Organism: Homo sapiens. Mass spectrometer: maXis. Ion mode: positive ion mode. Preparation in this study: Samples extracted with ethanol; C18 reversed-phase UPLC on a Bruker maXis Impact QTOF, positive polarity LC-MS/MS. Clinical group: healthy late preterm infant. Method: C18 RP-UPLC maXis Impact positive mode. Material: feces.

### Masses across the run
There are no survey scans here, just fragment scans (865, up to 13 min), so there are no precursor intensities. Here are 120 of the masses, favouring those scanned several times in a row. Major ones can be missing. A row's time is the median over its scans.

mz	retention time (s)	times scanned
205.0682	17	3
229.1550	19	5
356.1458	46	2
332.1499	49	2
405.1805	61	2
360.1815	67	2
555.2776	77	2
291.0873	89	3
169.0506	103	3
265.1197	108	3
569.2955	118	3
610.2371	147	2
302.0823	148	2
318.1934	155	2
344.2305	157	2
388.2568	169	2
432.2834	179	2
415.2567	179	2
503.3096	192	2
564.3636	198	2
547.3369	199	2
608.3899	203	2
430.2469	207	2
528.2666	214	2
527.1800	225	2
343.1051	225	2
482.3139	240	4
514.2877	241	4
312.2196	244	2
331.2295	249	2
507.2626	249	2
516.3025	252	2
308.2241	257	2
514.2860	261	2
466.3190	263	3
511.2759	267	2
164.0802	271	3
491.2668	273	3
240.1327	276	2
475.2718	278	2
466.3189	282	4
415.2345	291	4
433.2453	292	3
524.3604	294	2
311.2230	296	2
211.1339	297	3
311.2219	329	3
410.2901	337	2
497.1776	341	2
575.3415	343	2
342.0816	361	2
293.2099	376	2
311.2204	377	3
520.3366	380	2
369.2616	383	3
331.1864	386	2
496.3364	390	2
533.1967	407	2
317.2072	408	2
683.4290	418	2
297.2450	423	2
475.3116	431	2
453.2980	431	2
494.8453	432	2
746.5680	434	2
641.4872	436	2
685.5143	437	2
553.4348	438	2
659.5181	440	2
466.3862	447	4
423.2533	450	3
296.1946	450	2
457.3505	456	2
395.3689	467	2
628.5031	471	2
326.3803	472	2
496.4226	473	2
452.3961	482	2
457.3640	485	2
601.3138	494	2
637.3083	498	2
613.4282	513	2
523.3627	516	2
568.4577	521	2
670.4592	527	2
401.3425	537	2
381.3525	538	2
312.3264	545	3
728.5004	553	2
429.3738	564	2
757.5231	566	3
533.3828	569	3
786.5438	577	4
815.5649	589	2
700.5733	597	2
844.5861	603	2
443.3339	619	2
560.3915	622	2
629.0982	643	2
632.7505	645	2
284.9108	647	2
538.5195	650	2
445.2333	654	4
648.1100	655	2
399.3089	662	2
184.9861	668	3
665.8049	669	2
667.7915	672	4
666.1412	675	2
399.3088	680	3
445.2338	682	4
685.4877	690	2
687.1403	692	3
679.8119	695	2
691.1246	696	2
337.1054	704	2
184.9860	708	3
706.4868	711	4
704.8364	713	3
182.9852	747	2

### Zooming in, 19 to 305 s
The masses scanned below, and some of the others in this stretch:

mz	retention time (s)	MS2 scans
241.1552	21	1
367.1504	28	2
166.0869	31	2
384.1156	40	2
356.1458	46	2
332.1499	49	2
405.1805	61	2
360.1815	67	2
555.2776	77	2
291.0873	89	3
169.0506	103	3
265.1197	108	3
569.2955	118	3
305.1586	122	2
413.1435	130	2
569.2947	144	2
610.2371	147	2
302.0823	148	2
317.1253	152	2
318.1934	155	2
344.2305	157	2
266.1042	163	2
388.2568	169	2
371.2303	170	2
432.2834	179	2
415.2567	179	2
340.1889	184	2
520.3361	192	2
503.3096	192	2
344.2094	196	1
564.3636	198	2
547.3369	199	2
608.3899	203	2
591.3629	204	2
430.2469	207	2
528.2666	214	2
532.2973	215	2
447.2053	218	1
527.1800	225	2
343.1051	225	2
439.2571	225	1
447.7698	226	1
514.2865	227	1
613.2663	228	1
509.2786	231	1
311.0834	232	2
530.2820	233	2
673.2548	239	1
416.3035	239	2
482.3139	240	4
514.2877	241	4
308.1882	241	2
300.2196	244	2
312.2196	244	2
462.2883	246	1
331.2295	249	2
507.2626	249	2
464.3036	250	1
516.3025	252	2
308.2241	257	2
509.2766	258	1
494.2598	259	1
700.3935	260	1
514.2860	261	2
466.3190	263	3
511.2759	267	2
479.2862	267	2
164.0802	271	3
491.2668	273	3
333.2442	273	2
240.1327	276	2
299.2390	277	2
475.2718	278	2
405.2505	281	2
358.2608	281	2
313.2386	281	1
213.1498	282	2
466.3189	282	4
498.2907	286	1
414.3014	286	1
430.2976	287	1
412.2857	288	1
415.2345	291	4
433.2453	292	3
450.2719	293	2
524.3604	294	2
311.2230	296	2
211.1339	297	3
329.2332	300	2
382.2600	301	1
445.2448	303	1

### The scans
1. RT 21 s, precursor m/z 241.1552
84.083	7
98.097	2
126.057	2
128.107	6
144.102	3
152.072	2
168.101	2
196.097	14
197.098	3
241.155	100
Peaks explained: 196.097 C10H14NO3+, 168.101 C9H14NO2+, 144.102 C7H14NO2+, 128.107 C7H14NO+, 98.097 C6H12N+, 84.083 C5H10N+. Composition C12H21N2O3+; not identified further. Confidence 0.95.

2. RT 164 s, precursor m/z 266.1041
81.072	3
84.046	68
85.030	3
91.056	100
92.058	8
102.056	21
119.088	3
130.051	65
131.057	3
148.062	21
Characteristic ions: 91.056 benzyl/tropylium. [M+H]+ of N-Phenylacetylglutamic acid (C13H15NO5); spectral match. O=C(O)CCC(NC(=O)Cc1ccccc1)C(=O)O

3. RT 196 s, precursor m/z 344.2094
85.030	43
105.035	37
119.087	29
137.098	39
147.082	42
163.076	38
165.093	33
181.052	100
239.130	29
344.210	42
Assigned ions: 181.052 C9H9O4+, 163.076 C10H11O2+, 147.082 C10H11O+, 137.098 C9H13O+, 105.035 C7H5O+, 85.030 C4H5O2+. [M+H]+ of CAR 10:2;O2, C17H29NO6 (rule-based lipid annotation). Only the carbons, unsaturation and extra oxygens of the chain are known.

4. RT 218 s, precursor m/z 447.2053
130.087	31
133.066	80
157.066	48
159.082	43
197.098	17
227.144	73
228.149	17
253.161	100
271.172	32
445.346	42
Assigned ions: 271.172 C18H23O2+, 253.161 C18H21O+, 227.144 C16H19O+, 159.082 C11H11O+, 157.066 C11H9O+, 133.066 C9H9O+. Composition C24H31O8+; not identified further. Confidence 0.91.

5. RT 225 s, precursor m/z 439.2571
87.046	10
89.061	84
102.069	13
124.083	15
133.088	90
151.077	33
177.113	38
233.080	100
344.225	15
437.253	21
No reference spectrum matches. No formula scored well. Small ions: 89.061 C4H9O2+, 87.046 C4H7O2+. Commonly read as 89.061 (polyethylene glycol unit), though other structures fit.

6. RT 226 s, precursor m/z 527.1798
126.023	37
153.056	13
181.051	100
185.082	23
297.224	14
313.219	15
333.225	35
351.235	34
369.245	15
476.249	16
Assigned product ions: 185.082 C9H13O4+, 181.051 C9H9O4+, 153.056 C8H9O3+. Likely formula C24H30O13 ([M+H]+, ion C24H31O13+). Confidence 0.91. Likely class: Tannins.
Candidates for C24H30O13 [M+H]+, with the chance of each:
  COc1cc(OC)c(OC2OC(COC(=O)c3cc(OC)c(O)c(OC)c3)C(O)C(O)C2O)c(OC)c1 (in silico), p=0.07
  COc1cc(C(=O)OCC2OC(Oc3cc(OC)c(OC)c(OC)c3)C(O)C(O)C2O)cc(OC)c1O, p=0.04
  not listed, p=0.89

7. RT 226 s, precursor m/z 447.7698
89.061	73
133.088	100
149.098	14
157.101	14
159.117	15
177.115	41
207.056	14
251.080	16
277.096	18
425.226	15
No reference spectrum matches. No formula scored well. Small ions: 89.061 C4H9O2+. Commonly read as 89.061 (polyethylene glycol unit), though other structures fit.

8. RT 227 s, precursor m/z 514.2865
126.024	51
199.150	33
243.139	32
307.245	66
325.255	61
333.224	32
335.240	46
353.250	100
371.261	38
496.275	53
Peaks explained: 496.275 C26H42NO6S+, 243.139 C16H19O2+, 199.150 C15H19+, 126.024 C2H8NO3S+. [M+H]+ of C26H43NO7S; a weak lead is CC(CCC(=O)NCCS(=O)(=O)O)C1CCC2C3C(O)CC4CC(O)CCC4(C)C3CC(=O)C12C or something close to it. Confidence 0.66.
Candidates for C26H43NO7S [M+H]+, with the chance of each:
  CC(CCC(=O)NCCS(=O)(=O)O)C1CCC2C3C(O)CC4CC(O)CCC4(C)C3CC(=O)C12C, p=0.42
  not listed, p=0.58

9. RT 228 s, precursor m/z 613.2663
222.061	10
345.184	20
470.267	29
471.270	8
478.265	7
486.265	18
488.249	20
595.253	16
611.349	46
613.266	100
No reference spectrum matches. No formula scored well. Losses from the precursor: H2O to 595.253.

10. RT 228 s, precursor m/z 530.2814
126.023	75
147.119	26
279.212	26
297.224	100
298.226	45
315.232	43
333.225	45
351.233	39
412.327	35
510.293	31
Composition C26H44NO8S+; not identified further. This scan alone may not settle the call. Confidence 0.93.

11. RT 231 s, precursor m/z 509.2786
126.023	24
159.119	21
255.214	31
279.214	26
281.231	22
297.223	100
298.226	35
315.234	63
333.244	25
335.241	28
Fragment formulas: 315.234 C21H31O2+, 297.223 C21H29O+, 255.214 C19H27+. Composition C27H41O9+; not identified further. Confidence 0.98.

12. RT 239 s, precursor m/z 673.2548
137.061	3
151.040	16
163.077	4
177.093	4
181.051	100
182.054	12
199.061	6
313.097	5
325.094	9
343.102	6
Assigned ions: 181.051 C9H9O4+, 151.040 C8H7O3+. Composition C34H41O14+; not identified further. Confidence 0.97.

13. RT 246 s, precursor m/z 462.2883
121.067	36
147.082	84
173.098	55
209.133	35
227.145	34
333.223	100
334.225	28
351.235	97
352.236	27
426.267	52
Assigned ions: 426.267 C26H36NO4+, 351.235 C24H31O2+, 333.223 C24H29O+, 173.098 C12H13O+, 147.082 C10H11O+, 121.067 C8H9O+. Likely formula C26H39NO6 ([M+H]+, ion C26H40NO6+). Confidence 0.82. Likely class: Steroids and steroid derivatives.
Candidates for C26H39NO6 [M+H]+, with the chance of each:
  CC(CCC(=O)NCC(=O)O)C1CCC2C3C(O)CC4=CC(=O)CCC4(C)C3CC(O)C12C (in silico), p=0.14
  not listed, p=0.86

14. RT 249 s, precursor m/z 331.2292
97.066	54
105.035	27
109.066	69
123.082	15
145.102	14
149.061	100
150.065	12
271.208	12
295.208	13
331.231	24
Assigned ions: 149.061 C9H9O2+, 109.066 C7H9O+, 105.035 C7H5O+, 97.066 C6H9O+. Composition C21H31O3+; not identified further. Confidence 1.00.

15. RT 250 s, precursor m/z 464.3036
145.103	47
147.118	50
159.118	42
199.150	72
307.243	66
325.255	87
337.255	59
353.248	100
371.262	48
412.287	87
Fragment formulas: 353.248 C24H33O2+, 325.255 C23H33O+, 199.150 C15H19+. Likely formula C26H41NO6 ([M+H]+, ion C26H42NO6+). Confidence 0.94.
Candidates for C26H41NO6 [M+H]+, with the chance of each:
  CC(CCC(=O)NCC(=O)O)C1CCC2C3C(O)CC4CC(O)CCC4(C)C3CC(=O)C12C (in silico), p=0.17
  not listed, p=0.83

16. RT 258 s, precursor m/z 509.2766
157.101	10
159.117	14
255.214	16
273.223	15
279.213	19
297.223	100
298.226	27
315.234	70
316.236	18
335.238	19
Peaks explained: 335.238 C24H31O+, 315.234 C21H31O2+, 297.223 C21H29O+, 279.213 C21H27+, 273.223 C19H29O+, 255.214 C19H27+. Composition C27H41O9+; not identified further. Confidence 0.98.

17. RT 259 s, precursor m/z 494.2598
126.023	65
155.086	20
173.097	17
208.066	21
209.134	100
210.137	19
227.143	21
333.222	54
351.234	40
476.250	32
Assigned ions: 476.250 C26H38NO5S+, 333.222 C24H29O+, 209.134 C16H17+, 126.023 C2H8NO3S+. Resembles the [M+H-H2O]+ spectrum of taurohyocholic acid (CC(CCC(=O)NCCS(=O)(=O)O)C1CCC2C3C(O)C(O)C4CC(O)CCC4(C)C3CCC12C, m/z 498.2884); the precursor differs by -H4. Ion formula C26H40NO6S+. The link is tentative.

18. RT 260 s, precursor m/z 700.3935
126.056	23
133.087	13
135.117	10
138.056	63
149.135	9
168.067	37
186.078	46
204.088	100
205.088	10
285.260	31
Assigned ions: 285.260 C21H33+, 204.088 C8H14NO5+, 186.078 C8H12NO4+, 168.067 C8H10NO3+, 138.056 C7H8NO2+, 126.056 C6H8NO2+. Composition C35H58NO13+; not identified further. Confidence 0.92.

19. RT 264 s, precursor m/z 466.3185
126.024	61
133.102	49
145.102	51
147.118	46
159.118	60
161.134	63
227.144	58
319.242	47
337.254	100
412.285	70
Assigned product ions: 412.285 C26H38NO3+, 337.254 C24H33O+, 227.144 C16H19O+, 161.134 C12H17+, 159.118 C12H15+, 145.102 C11H13+. Formula C26H43NO6, ion [M+H]+. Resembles glycocholic acid (CC(CCC(=O)NCC(=O)O)C1CCC2C3C(O)CC4CC(O)CCC4(C)C3CC(O)C12C) but not peak for peak; possibly an isomer. Ambiguous: glycohyocholic acid (CC(CCC(=O)NCC(=O)O)C1CCC2C3C(O)C(O)C4CC(O)CCC4(C)C3CCC12C) fits too.

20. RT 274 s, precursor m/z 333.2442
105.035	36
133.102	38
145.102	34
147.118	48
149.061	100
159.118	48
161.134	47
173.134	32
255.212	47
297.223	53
Assigned ions: 297.223 C21H29O+, 159.118 C12H15+, 149.061 C9H9O2+, 147.118 C11H15+. Ion formula probably C21H33O3+. Confidence 0.71.
Candidates for C21H32O3 [M+H]+, with the chance of each:
  17alpha-hydroxypregnenolone, CC(=O)C1(O)CCC2C3CC=C4CC(O)CCC4(C)C3CCC21C, p=0.06
  Alfaxalone, CC(=O)C1CCC2C3CCC4CC(O)CCC4(C)C3C(=O)CC12C, p=0.04
  not listed, p=0.90

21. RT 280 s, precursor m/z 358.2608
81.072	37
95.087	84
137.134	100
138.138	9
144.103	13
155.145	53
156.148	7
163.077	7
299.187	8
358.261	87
Likely formula C19H35NO5 ([M+H]+, ion C19H36NO5+). Confidence 0.79.

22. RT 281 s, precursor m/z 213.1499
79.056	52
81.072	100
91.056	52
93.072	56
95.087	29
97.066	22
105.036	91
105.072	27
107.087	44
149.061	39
Composition C12H21O3+; not identified further. This scan alone may not settle the call. Confidence 0.97.

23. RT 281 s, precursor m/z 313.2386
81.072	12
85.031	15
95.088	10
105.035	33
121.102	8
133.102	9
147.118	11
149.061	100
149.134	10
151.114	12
Ion formula probably C18H33O4+. Confidence 0.73.

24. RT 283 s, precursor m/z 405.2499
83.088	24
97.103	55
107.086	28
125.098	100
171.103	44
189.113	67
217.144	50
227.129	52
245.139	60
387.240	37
Peaks explained: 245.139 C12H21O5+, 227.129 C12H19O4+, 217.144 C11H21O4+, 189.113 C9H17O4+, 125.098 C8H13O+, 97.103 C7H13+. Ion formula probably C20H37O8+.

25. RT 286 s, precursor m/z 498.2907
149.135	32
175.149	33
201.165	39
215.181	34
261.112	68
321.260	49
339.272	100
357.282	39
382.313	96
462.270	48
Peaks explained: 462.270 C26H40NO4S+, 382.313 C23H44NOS+, 261.112 C15H17O4+, 201.165 C15H21+. Ion formula probably C26H44NO6S+. Confidence 0.53.

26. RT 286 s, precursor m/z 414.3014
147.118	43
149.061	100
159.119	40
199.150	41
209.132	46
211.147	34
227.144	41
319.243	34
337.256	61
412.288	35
[M+H-2H2O]+ of C26H43NO5; probably Glycoursodeoxycholic acid, CC(CCC(=O)NCC(=O)O)C1CCC2C3C(O)CC4CC(O)CCC4(C)C3CCC12C or a near isomer. Confidence 0.77.

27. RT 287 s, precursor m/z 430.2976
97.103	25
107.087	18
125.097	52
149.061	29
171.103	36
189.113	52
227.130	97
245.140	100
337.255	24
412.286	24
Assigned product ions: 227.130 C12H19O4+, 189.113 C9H17O4+, 171.103 C9H15O3+, 125.097 C8H13O+. [M+H-2H2O]+ of C26H43NO6; a weak lead is glycohyocholic acid, CC(CCC(=O)NCC(=O)O)C1CCC2C3C(O)C(O)C4CC(O)CCC4(C)C3CCC12C or something close to it. Confidence 0.65.
Candidates for C26H43NO6 [M+H-2H2O]+, with the chance of each:
  glycohyocholic acid, CC(CCC(=O)NCC(=O)O)C1CCC2C3C(O)C(O)C4CC(O)CCC4(C)C3CCC12C, p=0.08
  glycocholic acid, CC(CCC(=O)NCC(=O)O)C1CCC2C3C(O)CC4CC(O)CCC4(C)C3CC(O)C12C, p=0.05
  not listed, p=0.87

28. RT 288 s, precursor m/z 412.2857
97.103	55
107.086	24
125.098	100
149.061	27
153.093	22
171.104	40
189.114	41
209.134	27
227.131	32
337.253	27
Ion formula probably C26H38NO3+. Possibly formed in the source. Confidence 0.70.

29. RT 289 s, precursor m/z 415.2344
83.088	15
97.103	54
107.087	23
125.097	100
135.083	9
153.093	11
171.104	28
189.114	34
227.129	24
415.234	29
Assigned product ions: 125.097 C8H13O+, 97.103 C7H13+. Ion formula probably C21H35O8+. Confidence 0.67.

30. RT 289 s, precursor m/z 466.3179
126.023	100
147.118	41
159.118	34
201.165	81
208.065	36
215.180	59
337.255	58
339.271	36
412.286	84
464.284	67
Assigned ions: 412.286 C26H38NO3+, 337.255 C24H33O+, 215.180 C16H23+, 201.165 C15H21+. Ion formula probably C26H44NO6+. Confidence 0.65.

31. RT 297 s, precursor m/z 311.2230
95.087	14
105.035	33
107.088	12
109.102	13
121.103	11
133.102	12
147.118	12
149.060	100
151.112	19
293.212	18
Fragments: 293.212 C18H29O3+, 151.112 C10H15O+, 149.060 C9H9O2+, 105.035 C7H5O+. Likely formula C18H30O4 ([M+H]+, ion C18H31O4+). Confidence 0.81.

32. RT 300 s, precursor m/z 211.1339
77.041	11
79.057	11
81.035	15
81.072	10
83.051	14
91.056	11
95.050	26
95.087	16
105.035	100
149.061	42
Fragments: 149.061 C9H9O2+, 105.035 C7H5O+. Likely formula C12H18O3 ([M+H]+, ion C12H19O3+). Confidence 0.83.

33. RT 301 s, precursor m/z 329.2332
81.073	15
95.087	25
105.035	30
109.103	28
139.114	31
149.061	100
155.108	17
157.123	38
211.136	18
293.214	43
Fragment formulas: 293.214 C18H29O3+, 157.123 C9H17O2+, 149.061 C9H9O2+. Tentatively the lipid FA 18:2;O3 (C18H32O5, [M+H]+). Confidence 0.57.

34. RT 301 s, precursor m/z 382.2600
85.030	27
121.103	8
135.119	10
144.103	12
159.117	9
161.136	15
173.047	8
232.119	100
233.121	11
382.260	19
Tentatively the lipid CAR 14:3;O (C21H35NO5, [M+H]+). This scan alone may not settle the call. Confidence 0.54.

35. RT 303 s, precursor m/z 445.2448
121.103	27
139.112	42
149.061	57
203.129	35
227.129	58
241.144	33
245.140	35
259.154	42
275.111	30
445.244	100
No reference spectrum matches. Candidate ion formulas, none certain: C22H37O9+ 0.71; C26H37O4S+ 0.15; C20H38NaO9+ 0.11. Top candidate: [M+H]+ of C22H36O9. Assuming C22H37O9+: assigned product ions: 259.154 C13H23O5+, 227.129 C12H19O4+, 149.061 C9H9O2+.

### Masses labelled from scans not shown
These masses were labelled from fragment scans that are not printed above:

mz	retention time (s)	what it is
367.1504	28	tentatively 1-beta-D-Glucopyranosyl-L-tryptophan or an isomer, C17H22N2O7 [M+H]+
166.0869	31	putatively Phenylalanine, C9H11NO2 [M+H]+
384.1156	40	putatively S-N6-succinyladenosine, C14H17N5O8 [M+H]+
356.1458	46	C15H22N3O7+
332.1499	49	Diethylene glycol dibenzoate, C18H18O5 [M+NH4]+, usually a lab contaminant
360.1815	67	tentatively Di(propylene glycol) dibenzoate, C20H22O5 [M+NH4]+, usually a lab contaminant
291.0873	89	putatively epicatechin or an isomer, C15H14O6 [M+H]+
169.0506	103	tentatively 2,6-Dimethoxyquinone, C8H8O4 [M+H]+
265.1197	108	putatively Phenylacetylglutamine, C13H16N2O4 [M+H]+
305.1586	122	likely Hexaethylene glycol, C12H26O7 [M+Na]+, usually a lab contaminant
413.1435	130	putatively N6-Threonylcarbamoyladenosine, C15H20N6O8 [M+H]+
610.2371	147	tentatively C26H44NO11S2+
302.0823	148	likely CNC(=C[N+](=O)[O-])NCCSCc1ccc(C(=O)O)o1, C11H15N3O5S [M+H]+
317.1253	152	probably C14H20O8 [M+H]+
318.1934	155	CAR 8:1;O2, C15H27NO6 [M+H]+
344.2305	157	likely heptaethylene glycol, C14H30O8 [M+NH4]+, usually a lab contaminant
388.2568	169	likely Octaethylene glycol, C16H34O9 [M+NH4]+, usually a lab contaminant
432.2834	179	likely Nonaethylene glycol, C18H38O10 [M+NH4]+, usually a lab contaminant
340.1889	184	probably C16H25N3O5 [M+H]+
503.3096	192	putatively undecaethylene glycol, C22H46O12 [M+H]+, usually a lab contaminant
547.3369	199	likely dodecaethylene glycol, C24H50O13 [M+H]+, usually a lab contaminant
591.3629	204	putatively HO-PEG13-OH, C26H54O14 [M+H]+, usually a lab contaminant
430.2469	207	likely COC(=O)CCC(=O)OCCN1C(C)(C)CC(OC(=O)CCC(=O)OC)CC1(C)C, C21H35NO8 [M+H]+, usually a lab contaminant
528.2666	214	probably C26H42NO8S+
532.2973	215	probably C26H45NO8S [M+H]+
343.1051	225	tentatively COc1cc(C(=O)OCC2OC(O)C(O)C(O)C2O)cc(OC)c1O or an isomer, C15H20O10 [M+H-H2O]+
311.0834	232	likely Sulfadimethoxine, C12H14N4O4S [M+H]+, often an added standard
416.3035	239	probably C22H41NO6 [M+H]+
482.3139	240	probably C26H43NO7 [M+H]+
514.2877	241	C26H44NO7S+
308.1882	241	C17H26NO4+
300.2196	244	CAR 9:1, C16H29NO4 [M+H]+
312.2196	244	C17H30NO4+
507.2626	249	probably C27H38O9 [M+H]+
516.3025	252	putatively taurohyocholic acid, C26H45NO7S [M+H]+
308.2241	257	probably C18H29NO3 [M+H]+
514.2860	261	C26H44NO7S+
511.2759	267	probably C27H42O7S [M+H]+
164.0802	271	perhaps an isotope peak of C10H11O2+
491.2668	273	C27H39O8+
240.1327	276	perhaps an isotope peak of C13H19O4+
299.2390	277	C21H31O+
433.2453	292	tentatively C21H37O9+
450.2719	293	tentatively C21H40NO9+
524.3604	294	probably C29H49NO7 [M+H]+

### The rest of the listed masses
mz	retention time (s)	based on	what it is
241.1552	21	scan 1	C12H21N2O3+
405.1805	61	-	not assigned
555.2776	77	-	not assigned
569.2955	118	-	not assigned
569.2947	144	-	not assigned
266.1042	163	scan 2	putatively N-Phenylacetylglutamic acid, C13H15NO5 [M+H]+
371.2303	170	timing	probably [M+H]+ of the molecule that gives 388.2568 (likely Octaethylene glycol), usually a lab contaminant
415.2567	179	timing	probably [M+H]+ of the molecule that gives 432.2834 (likely Nonaethylene glycol), usually a lab contaminant
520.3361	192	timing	probably [M+NH4]+ of the molecule that gives 503.3096 (putatively undecaethylene glycol), usually a lab contaminant
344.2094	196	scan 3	CAR 10:2;O2, C17H29NO6 [M+H]+
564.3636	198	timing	probably [M+NH4]+ of the molecule that gives 547.3369 (likely dodecaethylene glycol), usually a lab contaminant
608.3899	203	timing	probably [M+NH4]+ of the molecule that gives 591.3629 (putatively HO-PEG13-OH), usually a lab contaminant
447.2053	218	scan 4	C24H31O8+
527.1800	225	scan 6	probably C24H30O13 [M+H]+
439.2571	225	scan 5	not assigned
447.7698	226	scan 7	not assigned
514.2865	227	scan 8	tentatively CC(CCC(=O)NCCS(=O)(=O)O)C1CCC2C3C(O)CC4CC(O)CCC4(C)C3CC(=O)C12C or an isomer, C26H43NO7S [M+H]+
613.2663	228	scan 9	not assigned
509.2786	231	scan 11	C27H41O9+
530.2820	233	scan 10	probably C26H44NO8S+
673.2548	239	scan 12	C34H41O14+
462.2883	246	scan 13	probably C26H39NO6 [M+H]+
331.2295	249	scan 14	C21H31O3+
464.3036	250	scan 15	probably C26H41NO6 [M+H]+
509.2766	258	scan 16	C27H41O9+
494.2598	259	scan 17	C26H40NO6S+
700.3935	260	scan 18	C35H58NO13+
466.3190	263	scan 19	tentatively glycocholic acid or an isomer, C26H43NO6 [M+H]+
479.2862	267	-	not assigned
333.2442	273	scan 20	tentatively C21H33O3+
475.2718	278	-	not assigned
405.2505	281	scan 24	tentatively C20H37O8+
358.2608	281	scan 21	probably C19H35NO5 [M+H]+
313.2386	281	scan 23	tentatively C18H33O4+
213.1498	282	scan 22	probably C12H21O3+
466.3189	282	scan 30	tentatively C26H44NO6+
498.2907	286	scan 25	tentatively C26H44NO6S+
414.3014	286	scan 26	likely Glycoursodeoxycholic acid or an isomer, C26H43NO5 [M+H-2H2O]+
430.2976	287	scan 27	tentatively glycohyocholic acid or an isomer, C26H43NO6 [M+H-2H2O]+
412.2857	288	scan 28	tentatively C26H38NO3+
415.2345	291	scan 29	tentatively C21H35O8+
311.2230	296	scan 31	probably C18H30O4 [M+H]+
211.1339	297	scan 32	probably C12H18O3 [M+H]+
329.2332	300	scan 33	tentatively FA 18:2;O3, C18H32O5 [M+H]+
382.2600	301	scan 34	tentatively CAR 14:3;O, C21H35NO5 [M+H]+
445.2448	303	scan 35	not assigned

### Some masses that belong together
- At 169 s, 2 masses probably come from one molecule, likely Octaethylene glycol (C16H34O9), usually a lab contaminant: 388.2568 [M+NH4]+ and 371.2303 [M+H]+.
- At 179 s, 2 masses probably come from one molecule, likely Nonaethylene glycol (C18H38O10), usually a lab contaminant: 432.2834 [M+NH4]+ and 415.2567 [M+H]+.
- At 192 s, 2 masses probably come from one molecule, putatively undecaethylene glycol (C22H46O12), usually a lab contaminant: 503.3096 [M+H]+ and 520.3361 [M+NH4]+.
- At 199 s, 2 masses probably come from one molecule, likely dodecaethylene glycol (C24H50O13), usually a lab contaminant: 547.3369 [M+H]+ and 564.3636 [M+NH4]+.
- At 204 s, 2 masses probably come from one molecule, putatively HO-PEG13-OH (C26H54O14), usually a lab contaminant: 591.3629 [M+H]+ and 608.3899 [M+NH4]+.